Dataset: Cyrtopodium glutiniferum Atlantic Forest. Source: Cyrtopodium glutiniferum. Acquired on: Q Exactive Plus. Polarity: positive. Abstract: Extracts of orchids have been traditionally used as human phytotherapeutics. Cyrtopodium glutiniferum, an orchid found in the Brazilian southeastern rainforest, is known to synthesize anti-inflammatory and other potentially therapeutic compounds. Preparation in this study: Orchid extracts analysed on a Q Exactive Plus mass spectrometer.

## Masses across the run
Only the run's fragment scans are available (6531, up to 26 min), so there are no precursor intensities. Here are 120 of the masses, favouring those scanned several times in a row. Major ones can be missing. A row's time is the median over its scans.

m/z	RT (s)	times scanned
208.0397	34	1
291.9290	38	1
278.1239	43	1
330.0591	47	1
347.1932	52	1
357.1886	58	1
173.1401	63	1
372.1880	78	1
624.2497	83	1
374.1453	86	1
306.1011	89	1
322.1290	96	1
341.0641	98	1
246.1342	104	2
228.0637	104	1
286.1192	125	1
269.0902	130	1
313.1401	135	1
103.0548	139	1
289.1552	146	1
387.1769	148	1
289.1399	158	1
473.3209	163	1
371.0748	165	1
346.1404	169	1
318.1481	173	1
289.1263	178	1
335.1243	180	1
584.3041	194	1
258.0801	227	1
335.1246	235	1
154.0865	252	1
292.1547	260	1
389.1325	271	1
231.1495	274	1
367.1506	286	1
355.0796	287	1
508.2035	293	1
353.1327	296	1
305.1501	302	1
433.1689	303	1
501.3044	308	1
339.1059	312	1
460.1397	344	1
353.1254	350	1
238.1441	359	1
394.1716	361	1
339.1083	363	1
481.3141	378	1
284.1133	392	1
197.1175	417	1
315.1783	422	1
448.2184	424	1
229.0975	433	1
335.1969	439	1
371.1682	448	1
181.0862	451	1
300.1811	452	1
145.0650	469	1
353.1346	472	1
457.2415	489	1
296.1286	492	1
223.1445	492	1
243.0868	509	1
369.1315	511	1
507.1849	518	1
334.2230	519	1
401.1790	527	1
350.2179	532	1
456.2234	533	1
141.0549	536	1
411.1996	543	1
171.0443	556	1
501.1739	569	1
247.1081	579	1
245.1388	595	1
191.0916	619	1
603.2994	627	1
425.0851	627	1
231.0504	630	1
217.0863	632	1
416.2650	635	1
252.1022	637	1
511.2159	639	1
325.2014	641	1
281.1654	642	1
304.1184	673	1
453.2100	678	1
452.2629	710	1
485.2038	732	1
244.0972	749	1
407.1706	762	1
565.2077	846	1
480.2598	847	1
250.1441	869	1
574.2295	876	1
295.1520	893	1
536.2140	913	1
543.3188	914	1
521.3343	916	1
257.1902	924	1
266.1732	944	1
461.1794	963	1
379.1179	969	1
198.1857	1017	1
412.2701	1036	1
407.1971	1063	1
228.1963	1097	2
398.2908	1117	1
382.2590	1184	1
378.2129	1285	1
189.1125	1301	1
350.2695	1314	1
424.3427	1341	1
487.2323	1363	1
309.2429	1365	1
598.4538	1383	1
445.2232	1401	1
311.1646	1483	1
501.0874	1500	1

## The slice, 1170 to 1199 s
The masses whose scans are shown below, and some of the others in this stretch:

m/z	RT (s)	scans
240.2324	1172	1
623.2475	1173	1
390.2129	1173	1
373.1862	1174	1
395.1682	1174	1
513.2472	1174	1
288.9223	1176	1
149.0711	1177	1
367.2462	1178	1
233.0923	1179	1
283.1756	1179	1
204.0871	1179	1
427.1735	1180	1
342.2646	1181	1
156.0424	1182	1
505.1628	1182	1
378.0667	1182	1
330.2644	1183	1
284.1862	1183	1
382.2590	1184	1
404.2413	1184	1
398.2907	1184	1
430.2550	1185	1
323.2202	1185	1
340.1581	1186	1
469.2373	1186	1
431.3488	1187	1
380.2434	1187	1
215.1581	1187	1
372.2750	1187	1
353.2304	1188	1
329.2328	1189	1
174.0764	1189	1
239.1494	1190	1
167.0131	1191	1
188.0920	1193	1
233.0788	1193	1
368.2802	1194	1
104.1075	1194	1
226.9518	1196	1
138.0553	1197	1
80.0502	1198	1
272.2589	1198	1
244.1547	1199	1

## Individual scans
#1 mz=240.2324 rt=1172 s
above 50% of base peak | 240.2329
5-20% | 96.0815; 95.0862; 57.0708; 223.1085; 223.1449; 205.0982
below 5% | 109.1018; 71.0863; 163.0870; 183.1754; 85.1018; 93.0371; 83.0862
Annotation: The ion is C15H30NO+. Confidence 0.92.
Peak assignments: 57.0708: C4H9+ loss of C11H21NO; 71.0863: C5H11+ loss of C10H19NO; 83.0862: C6H11+ loss of C9H19NO; 85.1018: C6H13+ loss of C9H17NO; 95.0862: C7H11+ loss of C8H19NO; 96.0815: C6H10N+ loss of C9H20O; 109.1018: C8H13+ loss of C7H17NO; 183.1754: C12H23O+ loss of C3H7N; 240.2329: C15H30NO+ precursor

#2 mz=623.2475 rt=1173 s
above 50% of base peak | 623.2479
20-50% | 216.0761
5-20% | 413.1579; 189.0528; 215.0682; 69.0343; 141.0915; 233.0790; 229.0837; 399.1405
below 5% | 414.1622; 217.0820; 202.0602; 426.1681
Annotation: Ion C32H40NaO11+, likely [M+Na]+ of C32H40O11; structure open. Confidence 0.99.
Peak assignments: 69.0343: C4H5O+; 141.0915: C8H13O2+; 189.0528: C9H10NaO3+; 215.0682: C11H12NaO3+; 216.0761: C11H13NaO3+•; 233.0790: C11H14NaO4+; 623.2479: C32H40NaO11+ precursor

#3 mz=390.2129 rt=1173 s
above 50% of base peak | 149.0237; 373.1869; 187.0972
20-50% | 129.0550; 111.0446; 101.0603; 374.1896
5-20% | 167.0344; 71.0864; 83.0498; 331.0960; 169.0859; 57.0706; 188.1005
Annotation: The ion is C18H32NO8+. Confidence 0.98.
Peak assignments: 57.0706: C4H9+; 71.0864: C5H11+; 83.0498: C5H7O+; 101.0603: C5H9O2+; 111.0446: C6H7O2+; 129.0550: C6H9O3+; 149.0237: C8H5O3+; 167.0344: C8H7O4+; 169.0859: C9H13O3+; 187.0972: C9H15O4+; 373.1869: C18H29O8+ loss of NH3

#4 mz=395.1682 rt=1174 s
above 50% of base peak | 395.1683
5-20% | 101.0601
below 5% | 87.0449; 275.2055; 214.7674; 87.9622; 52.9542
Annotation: The ion is C18H28NaO8+. This ion alone may not settle the call. Confidence 0.94.
Peak assignments: 87.0449: C4H7O2+; 101.0601: C5H9O2+; 395.1683: C18H28NaO8+ precursor

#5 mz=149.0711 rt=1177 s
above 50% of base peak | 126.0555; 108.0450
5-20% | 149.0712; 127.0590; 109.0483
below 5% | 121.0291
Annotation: Ion formula probably C8H9N2O+. Some main peaks are unassigned, so the spectrum may be mixed.

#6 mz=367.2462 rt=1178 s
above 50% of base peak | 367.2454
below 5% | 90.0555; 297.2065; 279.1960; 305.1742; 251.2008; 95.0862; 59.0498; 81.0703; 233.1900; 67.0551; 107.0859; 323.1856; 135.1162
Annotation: By mass alone: 107.0859 C8H11+, 95.0862 C7H11+, 90.0555 C3H8NO2+, 81.0703 C6H9+, 59.0498 C3H7O+.

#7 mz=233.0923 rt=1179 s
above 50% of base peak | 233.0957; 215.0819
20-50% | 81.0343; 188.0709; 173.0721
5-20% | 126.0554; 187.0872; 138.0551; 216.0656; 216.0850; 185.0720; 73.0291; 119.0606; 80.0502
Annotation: Losses from the precursor: H2O to 215.0819, CH3NO to 188.0709, CH2O2 to 187.0872, C2H4O2 to 173.0721. By mass alone: 126.0554 C6H8NO2+, 119.0606 C7H7N2+, 81.0343 C5H5O+, 80.0502 C5H6N+, 73.0291 C3H5O2+.

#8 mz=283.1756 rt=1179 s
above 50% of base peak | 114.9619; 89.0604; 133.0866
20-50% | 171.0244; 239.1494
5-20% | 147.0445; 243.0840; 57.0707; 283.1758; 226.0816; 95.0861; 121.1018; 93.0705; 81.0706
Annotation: The ion is C12H27O7+. Confidence 0.95.
Peak assignments: 57.0707: C4H9+; 81.0706: C6H9+; 89.0604: C4H9O2+ loss of C8H18O5; 93.0705: C7H9+; 95.0861: C7H11+; 121.1018: C9H13+; 133.0866: C6H13O3+ loss of C6H14O4; 239.1494: C10H23O6+ loss of C2H4O; 283.1758: C12H27O7+ precursor

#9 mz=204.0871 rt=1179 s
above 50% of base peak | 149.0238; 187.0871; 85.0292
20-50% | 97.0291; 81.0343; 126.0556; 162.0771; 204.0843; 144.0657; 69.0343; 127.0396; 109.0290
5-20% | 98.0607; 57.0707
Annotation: The ion is C8H14NO5+. Confidence 0.99.
Peak assignments: 57.0707: C4H9+ loss of C4H5NO5; 69.0343: C4H5O+ loss of C4H9NO4; 81.0343: C5H5O+ loss of C3H9NO4; 85.0292: C4H5O2+ loss of C4H9NO3; 97.0291: C5H5O2+ loss of C3H9NO3; 98.0607: C5H8NO+ loss of C3H6O4; 109.0290: C6H5O2+; 126.0556: C6H8NO2+ loss of C2H6O3; 127.0396: C6H7O3+ loss of C2H7NO2; 144.0657: C6H10NO3+ loss of C2H4O2; 162.0771: C6H12NO4+ loss of C2H2O

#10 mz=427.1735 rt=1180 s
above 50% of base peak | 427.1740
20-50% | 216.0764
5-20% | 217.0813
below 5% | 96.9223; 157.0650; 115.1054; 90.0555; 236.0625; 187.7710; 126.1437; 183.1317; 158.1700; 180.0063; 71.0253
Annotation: Ion formula probably C22H28NaO7+. This scan alone may not settle the call. Confidence 0.82.
Possible structures for C22H28O7 [M+Na]+ (probability): C=CCc1cc(OC)c(OC(C)C(O)c2cc(OC)c(O)c(OC)c2)c(OC)c1: 0.19; C=CCc1cc(OC)c(OC(C)C(O)c2cc(O)c(OC)c(OC)c2)c(OC)c1: 0.13; CC=Cc1cc(OC)c(OC(C)C(O)c2cc(O)c(OC)c(OC)c2)c(OC)c1: 0.03; not listed: 0.65
Peak assignments: 157.0650: C11H9O+; 216.0764: C11H13NaO3+•; 427.1740: C22H28NaO7+ precursor

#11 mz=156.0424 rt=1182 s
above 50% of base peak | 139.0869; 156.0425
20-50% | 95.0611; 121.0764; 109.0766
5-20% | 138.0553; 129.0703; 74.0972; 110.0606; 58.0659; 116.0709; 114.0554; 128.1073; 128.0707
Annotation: Ion formula probably C3H11NO4P+. This spectrum alone may not be enough to confirm it. Some main peaks are unassigned, so the spectrum may be mixed.

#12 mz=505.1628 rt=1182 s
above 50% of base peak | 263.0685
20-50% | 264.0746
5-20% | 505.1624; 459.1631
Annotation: Ion formula probably C30H26NaO6+. Confidence 0.68.
Peak assignments: 263.0685: C15H12NaO3+; 505.1624: C30H26NaO6+ precursor

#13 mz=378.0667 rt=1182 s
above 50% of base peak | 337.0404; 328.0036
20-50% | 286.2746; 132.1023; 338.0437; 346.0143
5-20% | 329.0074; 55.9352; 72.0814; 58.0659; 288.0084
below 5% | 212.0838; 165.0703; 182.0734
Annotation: By mass alone: 132.1023 C6H14NO2+, 72.0814 C4H10N+, 58.0659 C3H8N+.

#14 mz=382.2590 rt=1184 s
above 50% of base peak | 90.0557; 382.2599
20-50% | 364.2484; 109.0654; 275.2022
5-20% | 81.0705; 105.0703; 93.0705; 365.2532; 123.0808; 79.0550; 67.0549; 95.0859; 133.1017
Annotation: Ion C21H36NO5+, likely [M+H]+ of C21H35NO5; structure open. Confidence 0.83.
Peak assignments: 67.0549: C5H7+; 79.0550: C6H7+; 81.0705: C6H9+; 90.0557: C3H8NO2+; 93.0705: C7H9+; 95.0859: C7H11+; 105.0703: C8H9+; 109.0654: C7H9O+; 123.0808: C8H11O+; 133.1017: C10H13+; 275.2022: C18H27O2+ loss of C3H9NO3; 382.2599: C21H36NO5+ precursor

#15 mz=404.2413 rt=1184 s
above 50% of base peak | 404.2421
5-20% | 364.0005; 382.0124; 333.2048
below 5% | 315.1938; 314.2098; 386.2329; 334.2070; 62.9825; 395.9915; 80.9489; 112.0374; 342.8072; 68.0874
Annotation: Elutes with scan 14, and together they fit one molecule, C21H35NO5, as [M+H]+ there and [M+Na]+ here. That would make the ion C21H35NNaO5+.

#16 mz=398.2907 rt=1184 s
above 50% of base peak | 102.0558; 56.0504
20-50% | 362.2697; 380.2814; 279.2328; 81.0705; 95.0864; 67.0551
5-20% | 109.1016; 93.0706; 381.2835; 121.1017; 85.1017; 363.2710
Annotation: Ion C22H40NO5+, likely [M+H]+ of C22H39NO5; structure open. Confidence 0.83. Likely class: Carboxylic acids and derivatives.
Peak assignments: 56.0504: C3H6N+; 67.0551: C5H7+; 81.0705: C6H9+; 85.1017: C6H13+; 93.0706: C7H9+; 95.0864: C7H11+; 102.0558: C4H8NO2+; 109.1016: C8H13+; 121.1017: C9H13+; 279.2328: C18H31O2+ loss of C4H9NO3; 380.2814: C22H38NO4+ loss of H2O

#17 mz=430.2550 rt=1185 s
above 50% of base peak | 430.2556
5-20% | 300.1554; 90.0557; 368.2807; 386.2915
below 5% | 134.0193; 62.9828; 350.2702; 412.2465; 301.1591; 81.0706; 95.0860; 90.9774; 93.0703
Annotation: Losses from the precursor: H2O to 412.2465. By mass alone: 95.0860 C7H11+, 93.0703 C7H9+, 90.0557 C3H8NO2+, 81.0706 C6H9+.

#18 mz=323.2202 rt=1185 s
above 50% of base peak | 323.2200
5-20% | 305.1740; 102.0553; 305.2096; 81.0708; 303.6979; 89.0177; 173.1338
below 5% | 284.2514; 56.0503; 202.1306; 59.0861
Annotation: Losses from the precursor: H2O to 305.2096. By mass alone: 102.0553 C4H8NO2+, 59.0861 C4H11+.

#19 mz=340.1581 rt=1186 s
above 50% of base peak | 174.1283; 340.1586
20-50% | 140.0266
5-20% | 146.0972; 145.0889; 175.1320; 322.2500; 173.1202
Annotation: Ion C20H23ClN3+, likely [M]+ of C20H23ClN3; structure open. Confidence 0.74.
Possible structures for C20H23ClN3 [M]+ (probability): CC[N+]1=C(C=NN(C)c2ccc(Cl)cc2)C(C)(C)c2ccccc21: 0.32; not listed: 0.68
Peak assignments: 140.0266: C7H7ClN+; 145.0889: C10H11N+•; 146.0972: C10H12N+ loss of C10H11ClN2; 174.1283: C12H16N+ loss of C8H7ClN2; 340.1586: C20H23ClN3+ precursor

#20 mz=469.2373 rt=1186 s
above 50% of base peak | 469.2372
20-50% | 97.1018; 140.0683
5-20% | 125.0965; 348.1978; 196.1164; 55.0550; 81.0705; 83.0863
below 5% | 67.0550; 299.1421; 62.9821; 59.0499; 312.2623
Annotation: By mass alone: 125.0965 C8H13O+, 97.1018 C7H13+, 83.0863 C6H11+, 81.0705 C6H9+, 67.0550 C5H7+, 59.0499 C3H7O+, 55.0550 C4H7+.

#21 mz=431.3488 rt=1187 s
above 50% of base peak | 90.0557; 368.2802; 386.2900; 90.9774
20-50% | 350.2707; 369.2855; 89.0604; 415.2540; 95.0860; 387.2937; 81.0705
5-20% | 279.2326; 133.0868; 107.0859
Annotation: By mass alone: 133.0868 C6H13O3+, 107.0859 C8H11+, 95.0860 C7H11+, 90.0557 C3H8NO2+, 89.0604 C4H9O2+, 81.0705 C6H9+. Often a marker: 133.0868 (polyethylene glycol unit), 89.0604 (polyethylene glycol unit); isomers are possible.

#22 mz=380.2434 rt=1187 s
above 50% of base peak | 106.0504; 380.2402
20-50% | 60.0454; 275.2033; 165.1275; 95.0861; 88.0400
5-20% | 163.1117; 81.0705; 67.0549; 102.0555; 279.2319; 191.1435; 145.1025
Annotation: By mass alone: 106.0504 C3H8NO3+, 102.0555 C4H8NO2+, 95.0861 C7H11+, 88.0400 C3H6NO2+, 81.0705 C6H9+, 67.0549 C5H7+.

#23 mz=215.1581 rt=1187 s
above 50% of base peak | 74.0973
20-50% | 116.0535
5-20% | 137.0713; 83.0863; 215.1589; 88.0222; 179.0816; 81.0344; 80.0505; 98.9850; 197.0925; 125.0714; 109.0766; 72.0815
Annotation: Likely 3-cyclohexyl-1,1-diethylthiourea, CCN(CC)C(=S)NC1CCCCC1 (C11H22N2S, [M+H]+). Confidence 0.71. Likely class: Thioureas.
Possible structures for C11H22N2S [M+H]+ (probability): 3-cyclohexyl-1,1-diethylthiourea, CCN(CC)C(=S)NC1CCCCC1: 0.71; not listed: 0.29
Peak assignments: 72.0815: C4H10N+ (piece *N(CC)CC); 74.0973: C4H12N+ (piece *N(CC)CC); 80.0505: C5H6N+; 83.0863: C6H11+ (piece *C1CCCCC1); 88.0222: C3H6NS+ loss of C8H17N; 109.0766: C6H9N2+; 116.0535: C5H10NS+ (piece *C(=S)N(CC)CC); 215.1589: C11H23N2S+ precursor

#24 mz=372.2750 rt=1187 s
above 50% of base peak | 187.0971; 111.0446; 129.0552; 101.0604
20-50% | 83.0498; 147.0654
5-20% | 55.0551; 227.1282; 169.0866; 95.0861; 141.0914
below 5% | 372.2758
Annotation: Ion C20H38NO5+, likely [M+NH4]+ of C20H34O5; structure open. Confidence 0.91. Likely class: Fatty Acyls.
Peak assignments: 55.0551: C4H7+; 83.0498: C5H7O+; 95.0861: C7H11+; 101.0604: C5H9O2+; 111.0446: C6H7O2+; 129.0552: C6H9O3+; 141.0914: C8H13O2+; 147.0654: C6H11O4+; 169.0866: C9H13O3+; 187.0971: C9H15O4+ loss of C11H23NO; 227.1282: C12H19O4+ loss of C8H19NO; 372.2758: C20H38NO5+ precursor

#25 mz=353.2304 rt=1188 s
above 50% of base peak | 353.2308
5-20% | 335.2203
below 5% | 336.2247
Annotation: The ion is C18H34NaO5+. Confidence 0.94.
Peak assignments: 335.2203: C18H32NaO4+ loss of H2O; 353.2308: C18H34NaO5+ precursor

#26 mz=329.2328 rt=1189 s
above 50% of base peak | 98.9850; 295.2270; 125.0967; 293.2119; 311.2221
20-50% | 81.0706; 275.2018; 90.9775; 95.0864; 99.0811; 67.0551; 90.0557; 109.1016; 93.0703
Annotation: The ion is C18H33O5+. Confidence 0.98.
Peak assignments: 67.0551: C5H7+; 81.0706: C6H9+; 93.0703: C7H9+; 95.0864: C7H11+; 99.0811: C6H11O+; 109.1016: C8H13+; 125.0967: C8H13O+; 275.2018: C18H27O2+ loss of 3 H2O; 293.2119: C18H29O3+ loss of 2 H2O

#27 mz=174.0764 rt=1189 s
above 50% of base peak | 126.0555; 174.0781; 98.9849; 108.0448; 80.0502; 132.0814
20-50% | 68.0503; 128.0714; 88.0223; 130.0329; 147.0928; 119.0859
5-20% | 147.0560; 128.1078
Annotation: Ion formula probably C7H12NO4+. Confidence 0.76.
Peak assignments: 68.0503: C4H6N+ loss of C3H6O4; 80.0502: C5H6N+ loss of C2H6O4; 108.0448: C6H6NO+; 126.0555: C6H8NO2+ loss of CH4O2; 128.0714: C6H10NO2+ loss of CH2O2; 174.0781: C7H12NO4+ precursor

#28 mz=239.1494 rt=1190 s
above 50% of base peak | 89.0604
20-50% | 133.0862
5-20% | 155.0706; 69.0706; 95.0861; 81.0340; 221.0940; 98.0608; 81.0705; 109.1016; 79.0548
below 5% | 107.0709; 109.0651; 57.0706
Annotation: Likely pentaethylene glycol, OCCOCCOCCOCCOCCO (C10H22O6, [M+H]+). Confidence 0.75.
Possible structures for C10H22O6 [M+H]+ (probability): pentaethylene glycol, OCCOCCOCCOCCOCCO: 0.75; not listed: 0.25
Peak assignments: 57.0706: C4H9+ loss of C6H14O6; 69.0706: C5H9+; 79.0548: C6H7+; 81.0340: C5H5O+; 81.0705: C6H9+; 89.0604: C4H9O2+ (piece *CCOCCO); 95.0861: C7H11+; 107.0709: C4H11O3+ (piece *OCCOCCO); 109.0651: C7H9O+; 109.1016: C8H13+; 133.0862: C6H13O3+ (piece *CCOCCOCCO); 155.0706: C8H11O3+

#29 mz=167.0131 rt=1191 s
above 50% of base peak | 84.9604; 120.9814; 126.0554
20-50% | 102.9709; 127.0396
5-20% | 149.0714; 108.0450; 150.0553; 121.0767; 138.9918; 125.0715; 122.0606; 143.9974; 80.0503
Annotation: Probably not a sample metabolite as such: calcium adduct ion, CaC5H7N2O2+. Confidence 0.65.

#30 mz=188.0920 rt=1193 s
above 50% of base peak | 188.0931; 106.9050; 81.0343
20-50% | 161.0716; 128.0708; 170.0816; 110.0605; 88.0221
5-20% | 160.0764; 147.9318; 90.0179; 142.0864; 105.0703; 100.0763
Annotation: The ion is C8H14NO4+. Confidence 0.98.
Peak assignments: 81.0343: C5H5O+ loss of C3H9NO3; 100.0763: C5H10NO+ loss of C3H4O3; 110.0605: C6H8NO+ loss of C2H6O3; 128.0708: C6H10NO2+ loss of C2H4O2; 142.0864: C7H12NO2+ loss of CH2O2; 170.0816: C8H12NO3+ loss of H2O; 188.0931: C8H14NO4+ precursor

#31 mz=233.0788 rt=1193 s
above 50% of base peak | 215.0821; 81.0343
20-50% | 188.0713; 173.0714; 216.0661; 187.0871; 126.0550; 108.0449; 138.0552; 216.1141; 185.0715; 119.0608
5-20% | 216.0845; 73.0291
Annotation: By mass alone: 173.0714 C10H9N2O+, 108.0449 C6H6NO+, 81.0343 C5H5O+, 73.0291 C3H5O2+.

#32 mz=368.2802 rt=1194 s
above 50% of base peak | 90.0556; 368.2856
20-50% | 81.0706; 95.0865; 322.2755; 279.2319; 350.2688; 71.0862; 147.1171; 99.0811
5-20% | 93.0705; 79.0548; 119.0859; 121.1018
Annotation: Level 3: related to FA 17:2 amide of alanine, with +CH2O (+30.0106 Da). 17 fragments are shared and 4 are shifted. Likely C21H37NO4, observed as [M+H]+. The formula is firmer than the structure.
Peak assignments: 79.0548: C6H7+; 81.0706: C6H9+; 90.0556: C3H8NO2+; 93.0705: C7H9+; 95.0865: C7H11+; 99.0811: C6H11O+; 119.0859: C9H11+; 121.1018: C9H13+; 147.1171: C11H15+; 322.2755: C20H36NO2+ loss of CH2O2; 368.2856: C21H38NO4+ precursor

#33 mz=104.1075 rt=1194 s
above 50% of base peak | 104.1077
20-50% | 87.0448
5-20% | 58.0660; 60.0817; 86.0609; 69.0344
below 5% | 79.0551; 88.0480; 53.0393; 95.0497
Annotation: The ion is C5H14NO+.

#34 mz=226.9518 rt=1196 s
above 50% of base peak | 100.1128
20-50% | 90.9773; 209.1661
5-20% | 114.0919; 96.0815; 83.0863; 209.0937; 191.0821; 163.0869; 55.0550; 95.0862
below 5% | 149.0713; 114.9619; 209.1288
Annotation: Not annotated.

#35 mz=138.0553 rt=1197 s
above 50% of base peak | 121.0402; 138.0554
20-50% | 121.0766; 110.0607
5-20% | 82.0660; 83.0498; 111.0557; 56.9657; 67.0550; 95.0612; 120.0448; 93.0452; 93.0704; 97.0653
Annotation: Ion formula probably C7H8NO2+. Some main peaks are unassigned, so the spectrum may be mixed.

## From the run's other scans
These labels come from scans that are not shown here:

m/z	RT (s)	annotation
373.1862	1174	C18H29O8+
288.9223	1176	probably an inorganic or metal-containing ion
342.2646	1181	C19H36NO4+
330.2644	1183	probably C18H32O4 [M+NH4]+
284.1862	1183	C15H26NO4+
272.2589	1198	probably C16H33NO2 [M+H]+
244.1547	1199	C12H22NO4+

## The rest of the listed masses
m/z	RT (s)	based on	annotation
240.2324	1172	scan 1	C15H30NO+
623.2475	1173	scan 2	probably C32H40O11 [M+Na]+
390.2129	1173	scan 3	C18H32NO8+
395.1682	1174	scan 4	probably C18H28NaO8+
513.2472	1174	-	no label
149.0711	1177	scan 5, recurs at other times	tentatively C8H9N2O+ (the spectrum may be mixed) (perhaps background, or a peak's tail)
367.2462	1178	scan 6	no label
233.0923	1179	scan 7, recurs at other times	no label (perhaps background, or a peak's tail)
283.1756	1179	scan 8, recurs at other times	C12H27O7+ (perhaps background, or a peak's tail)
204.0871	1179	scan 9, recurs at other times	C8H14NO5+ (perhaps background, or a peak's tail)
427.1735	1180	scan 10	tentatively C22H28NaO7+
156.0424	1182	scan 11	tentatively C3H11NO4P+ (the spectrum may be mixed)
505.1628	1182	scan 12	tentatively C30H26NaO6+
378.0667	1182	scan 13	no label
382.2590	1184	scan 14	probably C21H35NO5 [M+H]+
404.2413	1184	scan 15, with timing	probably [M+Na]+ of the molecule that gives 382.2590 (C21H35NO5)
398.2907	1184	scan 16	probably C22H39NO5 [M+H]+
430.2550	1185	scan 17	no label
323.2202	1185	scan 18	no label
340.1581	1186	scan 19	probably C20H23ClN3 [M]+
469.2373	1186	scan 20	no label
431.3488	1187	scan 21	no label
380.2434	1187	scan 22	no label
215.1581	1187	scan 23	likely 3-cyclohexyl-1,1-diethylthiourea, C11H22N2S [M+H]+, usually a lab contaminant
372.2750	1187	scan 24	probably C20H34O5 [M+NH4]+
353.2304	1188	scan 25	C18H34NaO5+
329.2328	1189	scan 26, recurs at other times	C18H33O5+ (perhaps background, or a peak's tail)
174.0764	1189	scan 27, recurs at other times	tentatively C7H12NO4+ (perhaps background, or a peak's tail)
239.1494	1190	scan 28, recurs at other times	likely pentaethylene glycol, C10H22O6 [M+H]+, usually a lab contaminant (perhaps background, or a peak's tail)
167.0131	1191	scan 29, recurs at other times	probably a calcium adduct ion (perhaps background, or a peak's tail)
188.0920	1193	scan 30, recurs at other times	C8H14NO4+ (perhaps background, or a peak's tail)
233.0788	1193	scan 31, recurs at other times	no label (perhaps background, or a peak's tail)
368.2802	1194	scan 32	probably C21H37NO4 [M+H]+
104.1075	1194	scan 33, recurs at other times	probably C5H14NO+ (perhaps background, or a peak's tail)
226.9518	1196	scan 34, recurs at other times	no label (perhaps background, or a peak's tail)
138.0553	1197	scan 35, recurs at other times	tentatively C7H8NO2+ (the spectrum may be mixed) (perhaps background, or a peak's tail)
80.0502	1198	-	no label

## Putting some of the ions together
- At 1184 s, 2 masses probably come from one molecule, C21H35NO5: 382.2590 [M+H]+ and 404.2413 [M+Na]+.